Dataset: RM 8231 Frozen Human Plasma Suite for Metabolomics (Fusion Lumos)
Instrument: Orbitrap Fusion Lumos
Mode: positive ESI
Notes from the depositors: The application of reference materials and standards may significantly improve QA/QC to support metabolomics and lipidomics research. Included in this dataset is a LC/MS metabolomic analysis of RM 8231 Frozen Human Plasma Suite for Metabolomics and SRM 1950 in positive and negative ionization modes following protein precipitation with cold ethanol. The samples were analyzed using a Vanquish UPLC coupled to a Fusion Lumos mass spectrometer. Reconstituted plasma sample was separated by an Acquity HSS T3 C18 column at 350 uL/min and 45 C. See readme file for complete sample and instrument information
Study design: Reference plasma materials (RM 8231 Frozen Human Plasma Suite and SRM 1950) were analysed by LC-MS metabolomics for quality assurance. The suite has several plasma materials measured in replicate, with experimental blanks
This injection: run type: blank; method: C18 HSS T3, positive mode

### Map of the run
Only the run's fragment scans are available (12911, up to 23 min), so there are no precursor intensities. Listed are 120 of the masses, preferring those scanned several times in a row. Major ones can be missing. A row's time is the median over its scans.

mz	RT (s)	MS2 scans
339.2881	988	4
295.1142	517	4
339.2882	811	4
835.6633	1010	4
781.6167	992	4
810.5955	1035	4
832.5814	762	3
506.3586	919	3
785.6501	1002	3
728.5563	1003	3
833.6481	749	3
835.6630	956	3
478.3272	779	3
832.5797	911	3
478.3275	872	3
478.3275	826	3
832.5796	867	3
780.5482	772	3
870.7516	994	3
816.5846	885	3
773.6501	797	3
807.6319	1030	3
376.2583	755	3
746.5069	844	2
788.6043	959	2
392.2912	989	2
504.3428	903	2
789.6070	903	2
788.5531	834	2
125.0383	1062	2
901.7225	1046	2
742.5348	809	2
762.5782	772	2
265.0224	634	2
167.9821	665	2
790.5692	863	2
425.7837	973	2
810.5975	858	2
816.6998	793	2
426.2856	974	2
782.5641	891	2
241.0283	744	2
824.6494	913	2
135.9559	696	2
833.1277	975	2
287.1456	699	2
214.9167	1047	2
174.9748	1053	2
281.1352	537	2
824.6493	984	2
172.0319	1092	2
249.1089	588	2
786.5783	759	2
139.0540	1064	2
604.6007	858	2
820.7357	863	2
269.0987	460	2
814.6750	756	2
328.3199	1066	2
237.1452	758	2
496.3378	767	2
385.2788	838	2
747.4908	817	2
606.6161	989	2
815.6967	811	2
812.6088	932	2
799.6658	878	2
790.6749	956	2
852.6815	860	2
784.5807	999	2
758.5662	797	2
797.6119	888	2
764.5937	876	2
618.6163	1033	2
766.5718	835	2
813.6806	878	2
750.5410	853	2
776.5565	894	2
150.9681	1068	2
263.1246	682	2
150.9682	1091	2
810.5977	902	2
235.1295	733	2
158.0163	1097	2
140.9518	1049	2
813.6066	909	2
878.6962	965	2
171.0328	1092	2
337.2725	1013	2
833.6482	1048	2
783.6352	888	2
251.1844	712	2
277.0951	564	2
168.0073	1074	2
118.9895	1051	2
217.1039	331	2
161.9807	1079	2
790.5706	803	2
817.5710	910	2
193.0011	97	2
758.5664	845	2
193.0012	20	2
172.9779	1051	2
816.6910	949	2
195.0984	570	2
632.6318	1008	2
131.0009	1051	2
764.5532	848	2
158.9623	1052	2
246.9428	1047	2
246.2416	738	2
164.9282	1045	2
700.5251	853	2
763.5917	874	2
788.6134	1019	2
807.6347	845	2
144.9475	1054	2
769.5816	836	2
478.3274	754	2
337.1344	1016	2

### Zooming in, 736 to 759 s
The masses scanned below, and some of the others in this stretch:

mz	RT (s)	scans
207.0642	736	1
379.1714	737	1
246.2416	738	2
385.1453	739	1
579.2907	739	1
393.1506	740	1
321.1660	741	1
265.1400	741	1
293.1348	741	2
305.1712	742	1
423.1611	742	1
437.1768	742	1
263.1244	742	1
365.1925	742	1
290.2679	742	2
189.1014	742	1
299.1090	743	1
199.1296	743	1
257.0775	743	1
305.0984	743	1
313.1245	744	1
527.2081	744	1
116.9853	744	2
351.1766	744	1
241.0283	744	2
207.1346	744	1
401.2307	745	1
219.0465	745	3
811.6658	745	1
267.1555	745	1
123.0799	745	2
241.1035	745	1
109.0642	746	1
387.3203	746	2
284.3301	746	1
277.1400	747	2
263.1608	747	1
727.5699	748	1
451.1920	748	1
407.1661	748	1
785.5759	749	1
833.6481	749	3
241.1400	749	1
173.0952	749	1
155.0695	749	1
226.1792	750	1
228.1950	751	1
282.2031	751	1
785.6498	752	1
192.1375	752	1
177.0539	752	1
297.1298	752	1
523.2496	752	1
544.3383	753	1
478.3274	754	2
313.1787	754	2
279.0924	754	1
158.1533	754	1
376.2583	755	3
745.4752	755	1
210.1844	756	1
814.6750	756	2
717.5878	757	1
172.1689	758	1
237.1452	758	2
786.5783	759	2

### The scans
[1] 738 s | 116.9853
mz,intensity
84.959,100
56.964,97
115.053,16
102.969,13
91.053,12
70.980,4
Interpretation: Reads as inorganic or metal-containing ion.

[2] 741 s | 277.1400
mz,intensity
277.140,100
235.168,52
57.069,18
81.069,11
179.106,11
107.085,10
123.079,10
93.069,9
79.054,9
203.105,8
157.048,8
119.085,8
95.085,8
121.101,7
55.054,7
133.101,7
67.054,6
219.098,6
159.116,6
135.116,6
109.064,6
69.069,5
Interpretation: Ion C14H22NaO4+, likely [M+Na]+ of C14H22O4; structure open.
Fragment ions:
  m/z 277.140 C14H22NaO4+ (precursor)
  m/z 219.098 C11H16NaO3+ (C3H6O lost)
  m/z 203.105 C13H15O2+
  m/z 179.106 C11H15O2+ (C3H7NaO2 lost)
  m/z 159.116 C12H15+
  m/z 157.048 C7H9O4+
  m/z 135.116 C10H15+
  m/z 133.101 C10H13+
  m/z 123.079 C8H11O+
  m/z 121.101 C9H13+
  m/z 119.085 C9H11+
  m/z 109.064 C7H9O+
  m/z 107.085 C8H11+
  m/z 95.085 C7H11+
  m/z 93.069 C7H9+
  m/z 81.069 C6H9+
  m/z 79.054 C6H7+
  m/z 69.069 C5H9+
  m/z 67.054 C5H7+
  m/z 57.069 C4H9+
  m/z 55.054 C4H7+

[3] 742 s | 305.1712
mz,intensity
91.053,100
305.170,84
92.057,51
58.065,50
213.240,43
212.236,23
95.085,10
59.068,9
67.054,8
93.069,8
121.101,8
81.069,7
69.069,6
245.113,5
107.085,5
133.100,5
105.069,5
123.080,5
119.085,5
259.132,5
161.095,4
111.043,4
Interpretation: Best ion formula, uncertain: C16H26NaO4+. This scan alone may not settle the call.

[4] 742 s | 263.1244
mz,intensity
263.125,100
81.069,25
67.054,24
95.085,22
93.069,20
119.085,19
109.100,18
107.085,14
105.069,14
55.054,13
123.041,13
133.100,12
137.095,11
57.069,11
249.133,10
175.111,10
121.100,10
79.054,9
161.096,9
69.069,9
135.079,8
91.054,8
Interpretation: Ion C13H20NaO4+, likely [M+Na]+ of C13H20O4; structure open.
Fragment ions:
  m/z 263.125 C13H20NaO4+ (precursor)
  m/z 175.111 C12H15O+
  m/z 161.096 C11H13O+
  m/z 137.095 C9H13O+
  m/z 135.079 C9H11O+
  m/z 133.100 C10H13+
  m/z 123.041 C5H8NaO2+
  m/z 121.100 C9H13+
  m/z 119.085 C9H11+
  m/z 109.100 C8H13+
  m/z 107.085 C8H11+
  m/z 105.069 C8H9+
  m/z 95.085 C7H11+
  m/z 93.069 C7H9+
  m/z 91.054 C7H7+
  m/z 81.069 C6H9+
  m/z 79.054 C6H7+
  m/z 69.069 C5H9+
  m/z 67.054 C5H7+
  m/z 57.069 C4H9+
  m/z 55.054 C4H7+

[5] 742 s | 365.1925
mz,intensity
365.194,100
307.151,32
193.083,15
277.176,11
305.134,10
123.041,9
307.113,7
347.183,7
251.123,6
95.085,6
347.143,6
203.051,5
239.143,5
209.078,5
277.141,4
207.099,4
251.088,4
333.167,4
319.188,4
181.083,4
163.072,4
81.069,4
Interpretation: Low-mass fragments fit 95.085 C7H11+, 81.069 C6H9+. Formula candidates: C18H30NaO6+ 0.21.

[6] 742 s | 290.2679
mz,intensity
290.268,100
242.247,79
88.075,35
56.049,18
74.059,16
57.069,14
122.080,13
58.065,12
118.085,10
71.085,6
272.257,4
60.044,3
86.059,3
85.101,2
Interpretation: Ion formula C16H36NO3+; adduct and structure open.
Fragment ions:
  m/z 290.268 C16H36NO3+ (precursor)
  m/z 272.257 C16H34NO2+ (H2O lost)
  m/z 242.247 C15H32NO+ (CH4O2 lost)
  m/z 122.080 C4H12NO3+
  m/z 118.085 C5H12NO2+
  m/z 88.075 C4H10NO+
  m/z 74.059 C3H8NO+
  m/z 71.085 C5H11+
  m/z 60.044 C2H6NO+
  m/z 58.065 C3H8N+
  m/z 57.069 C4H9+
  m/z 56.049 C3H6N+

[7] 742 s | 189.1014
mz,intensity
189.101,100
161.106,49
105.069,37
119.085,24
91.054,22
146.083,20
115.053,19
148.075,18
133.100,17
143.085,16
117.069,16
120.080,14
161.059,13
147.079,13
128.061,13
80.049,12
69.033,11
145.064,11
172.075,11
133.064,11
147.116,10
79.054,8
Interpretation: Best ion formula, uncertain: C11H13N2O+.
Fragment ions:
  m/z 189.101 C11H13N2O+ (precursor)
  m/z 172.075 C11H10NO+ (NH3 lost)
  m/z 161.106 C10H13N2+ (CO lost)
  m/z 148.075 C9H10NO+ (C2H3N lost)
  m/z 147.079 C10H11O+ (CH2N2 lost)
  m/z 146.083 C9H10N2+•
  m/z 145.064 C10H9O+ (CH4N2 lost)
  m/z 133.100 C10H13+ (CN2O lost)
  m/z 133.064 C9H9O+ (C2H4N2 lost)
  m/z 128.061 C10H8+•
  m/z 120.080 C8H10N+ (C3H3NO lost)
  m/z 119.085 C9H11+ (C2H2N2O lost)
  m/z 117.069 C9H9+ (C2H4N2O lost)
  m/z 115.053 C9H7+ (C2H6N2O lost)
  m/z 105.069 C8H9+ (C3H4N2O lost)
  m/z 91.054 C7H7+ (C4H6N2O lost)
  m/z 80.049 C5H6N+
  m/z 79.054 C6H7+
  m/z 69.033 C4H5O+

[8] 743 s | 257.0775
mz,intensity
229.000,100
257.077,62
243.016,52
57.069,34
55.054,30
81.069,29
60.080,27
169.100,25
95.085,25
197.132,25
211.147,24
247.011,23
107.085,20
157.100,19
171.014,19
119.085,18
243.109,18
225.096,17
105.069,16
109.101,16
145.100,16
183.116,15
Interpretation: Low-mass fragments fit 157.100 C12H13+, 145.100 C11H13+, 119.085 C9H11+, 107.085 C8H11+, 105.069 C8H9+, 95.085 C7H11+, 81.069 C6H9+, 60.080 C3H10N+, 57.069 C4H9+, 55.054 C4H7+.

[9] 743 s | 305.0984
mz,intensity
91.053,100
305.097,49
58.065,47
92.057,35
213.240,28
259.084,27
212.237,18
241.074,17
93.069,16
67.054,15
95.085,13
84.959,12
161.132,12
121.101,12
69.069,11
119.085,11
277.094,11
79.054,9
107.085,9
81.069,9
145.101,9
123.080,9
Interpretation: Best ion formula, uncertain: C14H18NaO6+.

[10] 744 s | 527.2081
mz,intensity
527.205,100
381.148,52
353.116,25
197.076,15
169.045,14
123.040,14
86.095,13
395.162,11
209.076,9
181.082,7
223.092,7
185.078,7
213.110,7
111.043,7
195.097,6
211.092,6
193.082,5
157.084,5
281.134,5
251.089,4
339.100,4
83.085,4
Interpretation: Low-mass fragments fit 86.095 C5H12N+, 83.085 C6H11+.

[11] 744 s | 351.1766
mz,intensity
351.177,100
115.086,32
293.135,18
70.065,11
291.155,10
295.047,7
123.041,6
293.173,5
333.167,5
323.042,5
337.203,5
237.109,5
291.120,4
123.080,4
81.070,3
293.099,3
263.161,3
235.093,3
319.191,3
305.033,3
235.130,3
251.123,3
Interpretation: Mass differences fit C2H4O2 to 291.155. Low-mass fragments fit 123.080 C8H11O+, 115.086 C5H11N2O+, 81.070 C6H9+, 70.065 C4H8N+.

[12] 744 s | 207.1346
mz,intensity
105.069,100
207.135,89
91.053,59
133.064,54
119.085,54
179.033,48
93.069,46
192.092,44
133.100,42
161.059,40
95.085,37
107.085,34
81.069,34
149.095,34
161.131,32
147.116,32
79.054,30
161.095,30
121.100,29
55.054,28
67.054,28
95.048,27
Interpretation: Ion formula C13H19O2+; adduct and structure open.
Fragment ions:
  m/z 207.135 C13H19O2+ (precursor)
  m/z 161.131 C12H17+ (CH2O2 lost)
  m/z 161.095 C11H13O+ (C2H6O lost)
  m/z 149.095 C10H13O+ (C3H6O lost)
  m/z 147.116 C11H15+ (C2H4O2 lost)
  m/z 133.100 C10H13+ (C3H6O2 lost)
  m/z 133.064 C9H9O+ (C4H10O lost)
  m/z 121.100 C9H13+ (C4H6O2 lost)
  m/z 119.085 C9H11+ (C4H8O2 lost)
  m/z 107.085 C8H11+
  m/z 105.069 C8H9+
  m/z 95.085 C7H11+
  m/z 95.048 C6H7O+
  m/z 93.069 C7H9+
  m/z 91.053 C7H7+
  m/z 81.069 C6H9+
  m/z 79.054 C6H7+
  m/z 67.054 C5H7+
  m/z 55.054 C4H7+

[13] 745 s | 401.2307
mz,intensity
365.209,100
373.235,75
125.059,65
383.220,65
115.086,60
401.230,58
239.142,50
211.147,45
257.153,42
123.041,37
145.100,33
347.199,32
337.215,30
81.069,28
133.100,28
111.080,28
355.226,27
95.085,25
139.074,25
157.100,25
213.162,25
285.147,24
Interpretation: The ion is best explained as C24H33O5+.
Fragment ions:
  m/z 401.230 C24H33O5+ (precursor)
  m/z 383.220 C24H31O4+ (H2O lost)
  m/z 373.235 C23H33O4+ (CO lost)
  m/z 365.209 C24H29O3+ (2 H2O lost)
  m/z 355.226 C23H31O3+ (CH2O2 lost)
  m/z 347.199 C24H27O2+ (3 H2O lost)
  m/z 337.215 C23H29O2+ (CH2O2 + H2O lost)
  m/z 285.147 C18H21O3+
  m/z 257.153 C17H21O2+
  m/z 239.142 C17H19O+
  m/z 213.162 C16H21+
  m/z 211.147 C16H19+
  m/z 157.100 C12H13+
  m/z 145.100 C11H13+
  m/z 139.074 C8H11O2+
  m/z 133.100 C10H13+
  m/z 125.059 C7H9O2+
  m/z 111.080 C7H11O+
  m/z 95.085 C7H11+
  m/z 81.069 C6H9+

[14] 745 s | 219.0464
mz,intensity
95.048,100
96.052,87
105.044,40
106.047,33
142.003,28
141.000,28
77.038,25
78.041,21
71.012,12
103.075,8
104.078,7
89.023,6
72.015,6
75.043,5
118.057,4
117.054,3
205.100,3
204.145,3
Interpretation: [M+H]+ of C12H10O2S; best candidate, uncertain: Diphenylsulfone, O=S(=O)(c1ccccc1)c1ccccc1. Much of the strong signal is not assigned to this ion.

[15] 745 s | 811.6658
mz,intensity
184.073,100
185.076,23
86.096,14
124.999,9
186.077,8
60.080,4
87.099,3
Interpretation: sphingomyelin; SM 42:3;O2; C47H91N2O6P; [M+H]+. Sum composition; the individual chains are not resolved.
Fragment ions:
  m/z 184.073 C5H15NO4P+
  m/z 124.999 C2H6O4P+
  m/z 86.096 C5H12N+

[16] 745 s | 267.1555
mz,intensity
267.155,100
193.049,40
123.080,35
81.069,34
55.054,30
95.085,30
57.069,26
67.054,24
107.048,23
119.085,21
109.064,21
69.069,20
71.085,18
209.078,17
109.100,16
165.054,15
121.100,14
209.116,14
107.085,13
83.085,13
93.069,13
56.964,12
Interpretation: Low-mass fragments fit 109.100 C8H13+, 95.085 C7H11+, 83.085 C6H11+, 81.069 C6H9+, 71.085 C5H11+, 69.069 C5H9+, 67.054 C5H7+, 57.069 C4H9+, 55.054 C4H7+.

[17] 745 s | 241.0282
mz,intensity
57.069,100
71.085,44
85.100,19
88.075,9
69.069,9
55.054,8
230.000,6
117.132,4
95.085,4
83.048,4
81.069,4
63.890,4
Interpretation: Ion formula C12H10NaO2S+; adduct and structure open. Another ion of the same compound would help confirm this.

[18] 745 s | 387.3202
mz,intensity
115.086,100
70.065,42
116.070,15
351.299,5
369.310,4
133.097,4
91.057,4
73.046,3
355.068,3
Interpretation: Formula C21H42N2O4, ion [M+H]+. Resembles 3-hydroxyhexadecanoyl ornithine (CCCCCCCCCCCCCC(O)CC(=O)NC(CCCN)C(=O)O) but not peak for peak; possibly an isomer. Chain, branch and double-bond positions are not determined.
Fragment ions:
  m/z 351.299 C21H39N2O2+ (2 H2O lost)
  m/z 133.097 C5H13N2O2+
  m/z 116.070 C5H10NO2+
  m/z 115.086 C5H11N2O+
  m/z 70.065 C4H8N+

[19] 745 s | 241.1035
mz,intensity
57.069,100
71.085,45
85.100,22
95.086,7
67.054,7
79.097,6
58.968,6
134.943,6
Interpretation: Formula candidates: C16H17S+ 0.68. Assuming C16H17S+: fragments: 95.086 C7H11+, 71.085 C5H11+, 67.054 C5H7+, 57.069 C4H9+.

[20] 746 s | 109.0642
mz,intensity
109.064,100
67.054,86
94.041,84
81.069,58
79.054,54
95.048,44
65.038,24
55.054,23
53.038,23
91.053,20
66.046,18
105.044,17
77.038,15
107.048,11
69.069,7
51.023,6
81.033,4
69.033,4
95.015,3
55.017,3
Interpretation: Ion formula C7H9O+; adduct and structure open.
Fragment ions:
  m/z 109.064 C7H9O+ (precursor)
  m/z 95.048 C6H7O+ (CH2 lost)
  m/z 94.041 C6H6O+•
  m/z 91.053 C7H7+ (H2O lost)
  m/z 81.069 C6H9+ (CO lost)
  m/z 81.033 C5H5O+ (C2H4 lost)
  m/z 79.054 C6H7+ (CH2O lost)
  m/z 77.038 C6H5+ (CH4O lost)
  m/z 69.033 C4H5O+ (C3H4 lost)
  m/z 67.054 C5H7+ (C2H2O lost)
  m/z 65.038 C5H5+ (C2H4O lost)
  m/z 55.054 C4H7+ (C3H2O lost)
  m/z 53.038 C4H5+ (C3H4O lost)
  m/z 51.023 C4H3+ (C3H6O lost)

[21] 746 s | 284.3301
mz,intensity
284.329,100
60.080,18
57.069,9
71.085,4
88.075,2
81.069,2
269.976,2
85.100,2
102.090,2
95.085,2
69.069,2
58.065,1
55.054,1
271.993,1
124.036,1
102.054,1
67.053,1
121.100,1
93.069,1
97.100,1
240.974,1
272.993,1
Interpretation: [M]+ of C19H42N; probably cetrimonium, CCCCCCCCCCCCCCCC[N+](C)(C)C or a near isomer. Likely class: Organonitrogen compounds.
Fragment ions:
  m/z 284.329 C19H42N+ (precursor)
  m/z 97.100 C7H13+
  m/z 85.100 C6H13+
  m/z 71.085 C5H11+
  m/z 69.069 C5H9+
  m/z 60.080 C3H10N+
  m/z 58.065 C3H8N+
  m/z 57.069 C4H9+
  m/z 55.054 C4H7+

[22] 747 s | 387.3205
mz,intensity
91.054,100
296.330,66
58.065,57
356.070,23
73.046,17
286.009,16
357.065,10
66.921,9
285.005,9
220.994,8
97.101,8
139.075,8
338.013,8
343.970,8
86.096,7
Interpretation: Ion formula C21H43N2O4+; adduct and structure open. Another ion of the same compound would help confirm this.
Fragment ions:
  m/z 296.330 C20H42N+ (CHNO4 lost)
  m/z 139.075 C8H11O2+
  m/z 97.101 C7H13+
  m/z 91.054 C7H7+
  m/z 86.096 C5H12N+
  m/z 58.065 C3H8N+

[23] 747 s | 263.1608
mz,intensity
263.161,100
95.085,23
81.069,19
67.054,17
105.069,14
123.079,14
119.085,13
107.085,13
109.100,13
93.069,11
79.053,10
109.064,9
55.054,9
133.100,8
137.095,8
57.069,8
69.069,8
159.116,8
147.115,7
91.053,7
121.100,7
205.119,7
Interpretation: Best ion formula, uncertain: C14H24NaO3+. This spectrum alone may not be enough to confirm it.
Fragment ions:
  m/z 263.161 C14H24NaO3+ (precursor)
  m/z 205.119 C11H18NaO2+ (C3H6O lost)
  m/z 159.116 C12H15+
  m/z 147.115 C11H15+
  m/z 137.095 C9H13O+
  m/z 133.100 C10H13+
  m/z 123.079 C8H11O+
  m/z 121.100 C9H13+
  m/z 119.085 C9H11+
  m/z 109.100 C8H13+
  m/z 109.064 C7H9O+
  m/z 107.085 C8H11+
  m/z 105.069 C8H9+
  m/z 95.085 C7H11+
  m/z 93.069 C7H9+
  m/z 91.053 C7H7+
  m/z 81.069 C6H9+
  m/z 79.053 C6H7+
  m/z 69.069 C5H9+
  m/z 67.054 C5H7+
  m/z 57.069 C4H9+
  m/z 55.054 C4H7+

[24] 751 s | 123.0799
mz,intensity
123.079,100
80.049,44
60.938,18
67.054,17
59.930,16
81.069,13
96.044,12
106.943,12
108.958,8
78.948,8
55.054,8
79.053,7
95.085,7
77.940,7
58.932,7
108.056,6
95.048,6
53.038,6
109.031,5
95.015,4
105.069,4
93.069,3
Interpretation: Ion C8H11O+, likely [M+H]+ of C8H10O; structure open.

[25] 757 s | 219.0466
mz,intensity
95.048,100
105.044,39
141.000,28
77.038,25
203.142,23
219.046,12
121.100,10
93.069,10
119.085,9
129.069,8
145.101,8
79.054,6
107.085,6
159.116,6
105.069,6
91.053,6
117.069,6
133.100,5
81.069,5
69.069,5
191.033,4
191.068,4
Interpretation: Diphenylsulfone, O=S(=O)(c1ccccc1)c1ccccc1; C12H10O2S, [M+H]+. No standard was run. Likely class: Benzene and substituted derivatives.
Chance of each structure for C12H10O2S [M+H]+:
  Diphenylsulfone, O=S(=O)(c1ccccc1)c1ccccc1, p=0.92
  something else, p=0.08
Fragment ions:
  m/z 219.046 C12H11O2S+ (precursor)
  m/z 141.000 C6H5O2S+ (C6H6 lost)
  m/z 129.069 C10H9+ (C2H2O2S lost)
  m/z 119.085 C9H11+ (C3O2S lost)
  m/z 117.069 C9H9+
  m/z 105.069 C8H9+
  m/z 95.048 C6H7O+
  m/z 91.053 C7H7+
  m/z 79.054 C6H7+
  m/z 77.038 C6H5+ phenyl

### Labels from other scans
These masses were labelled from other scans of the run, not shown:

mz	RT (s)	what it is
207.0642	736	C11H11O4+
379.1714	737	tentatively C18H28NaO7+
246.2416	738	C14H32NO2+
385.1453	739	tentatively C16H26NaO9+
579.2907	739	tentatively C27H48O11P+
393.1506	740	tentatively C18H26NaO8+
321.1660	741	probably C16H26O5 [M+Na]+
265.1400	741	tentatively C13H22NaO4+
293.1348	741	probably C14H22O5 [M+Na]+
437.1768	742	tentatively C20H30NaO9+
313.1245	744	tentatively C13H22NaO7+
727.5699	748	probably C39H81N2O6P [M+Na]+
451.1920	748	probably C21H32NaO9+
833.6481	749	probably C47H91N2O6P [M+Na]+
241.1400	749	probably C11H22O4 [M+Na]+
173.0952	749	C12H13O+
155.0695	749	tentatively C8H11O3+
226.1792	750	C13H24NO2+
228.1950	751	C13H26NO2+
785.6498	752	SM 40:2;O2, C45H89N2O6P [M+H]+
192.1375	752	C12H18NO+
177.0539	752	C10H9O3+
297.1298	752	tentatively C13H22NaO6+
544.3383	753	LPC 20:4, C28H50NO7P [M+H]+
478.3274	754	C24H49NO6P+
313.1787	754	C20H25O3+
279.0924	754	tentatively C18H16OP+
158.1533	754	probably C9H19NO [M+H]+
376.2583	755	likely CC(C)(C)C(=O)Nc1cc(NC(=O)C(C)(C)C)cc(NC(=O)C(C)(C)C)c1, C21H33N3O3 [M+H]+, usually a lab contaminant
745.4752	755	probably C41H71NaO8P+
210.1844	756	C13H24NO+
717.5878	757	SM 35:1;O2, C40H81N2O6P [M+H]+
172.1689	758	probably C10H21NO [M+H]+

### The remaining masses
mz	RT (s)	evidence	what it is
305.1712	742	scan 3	tentatively C16H26NaO4+
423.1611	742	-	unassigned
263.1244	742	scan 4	probably C13H20O4 [M+Na]+
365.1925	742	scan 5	unassigned
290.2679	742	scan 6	C16H36NO3+
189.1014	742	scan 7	tentatively C11H13N2O+
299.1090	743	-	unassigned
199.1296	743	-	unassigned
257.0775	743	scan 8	unassigned
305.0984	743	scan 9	tentatively C14H18NaO6+
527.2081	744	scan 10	unassigned
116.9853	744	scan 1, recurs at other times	probably an inorganic or metal-containing ion (perhaps background, or a peak's tail)
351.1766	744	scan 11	unassigned
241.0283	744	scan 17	probably C12H10NaO2S+
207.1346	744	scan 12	C13H19O2+
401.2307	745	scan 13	C24H33O5+
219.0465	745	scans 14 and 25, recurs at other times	Diphenylsulfone, C12H10O2S [M+H]+, usually a lab contaminant (perhaps background, or a peak's tail)
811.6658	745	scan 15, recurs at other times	SM 42:3;O2, C47H91N2O6P [M+H]+ (perhaps background, or a peak's tail)
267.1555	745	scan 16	unassigned
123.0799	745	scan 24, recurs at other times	probably C8H10O [M+H]+ (perhaps background, or a peak's tail)
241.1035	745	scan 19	unassigned
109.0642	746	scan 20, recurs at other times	C7H9O+ (perhaps background, or a peak's tail)
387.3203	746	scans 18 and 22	tentatively 3-hydroxyhexadecanoyl ornithine or an isomer, C21H42N2O4 [M+H]+
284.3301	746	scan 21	likely cetrimonium or an isomer, C19H42N [M]+, usually a lab contaminant
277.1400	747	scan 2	probably C14H22O4 [M+Na]+
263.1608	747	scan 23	tentatively C14H24NaO3+
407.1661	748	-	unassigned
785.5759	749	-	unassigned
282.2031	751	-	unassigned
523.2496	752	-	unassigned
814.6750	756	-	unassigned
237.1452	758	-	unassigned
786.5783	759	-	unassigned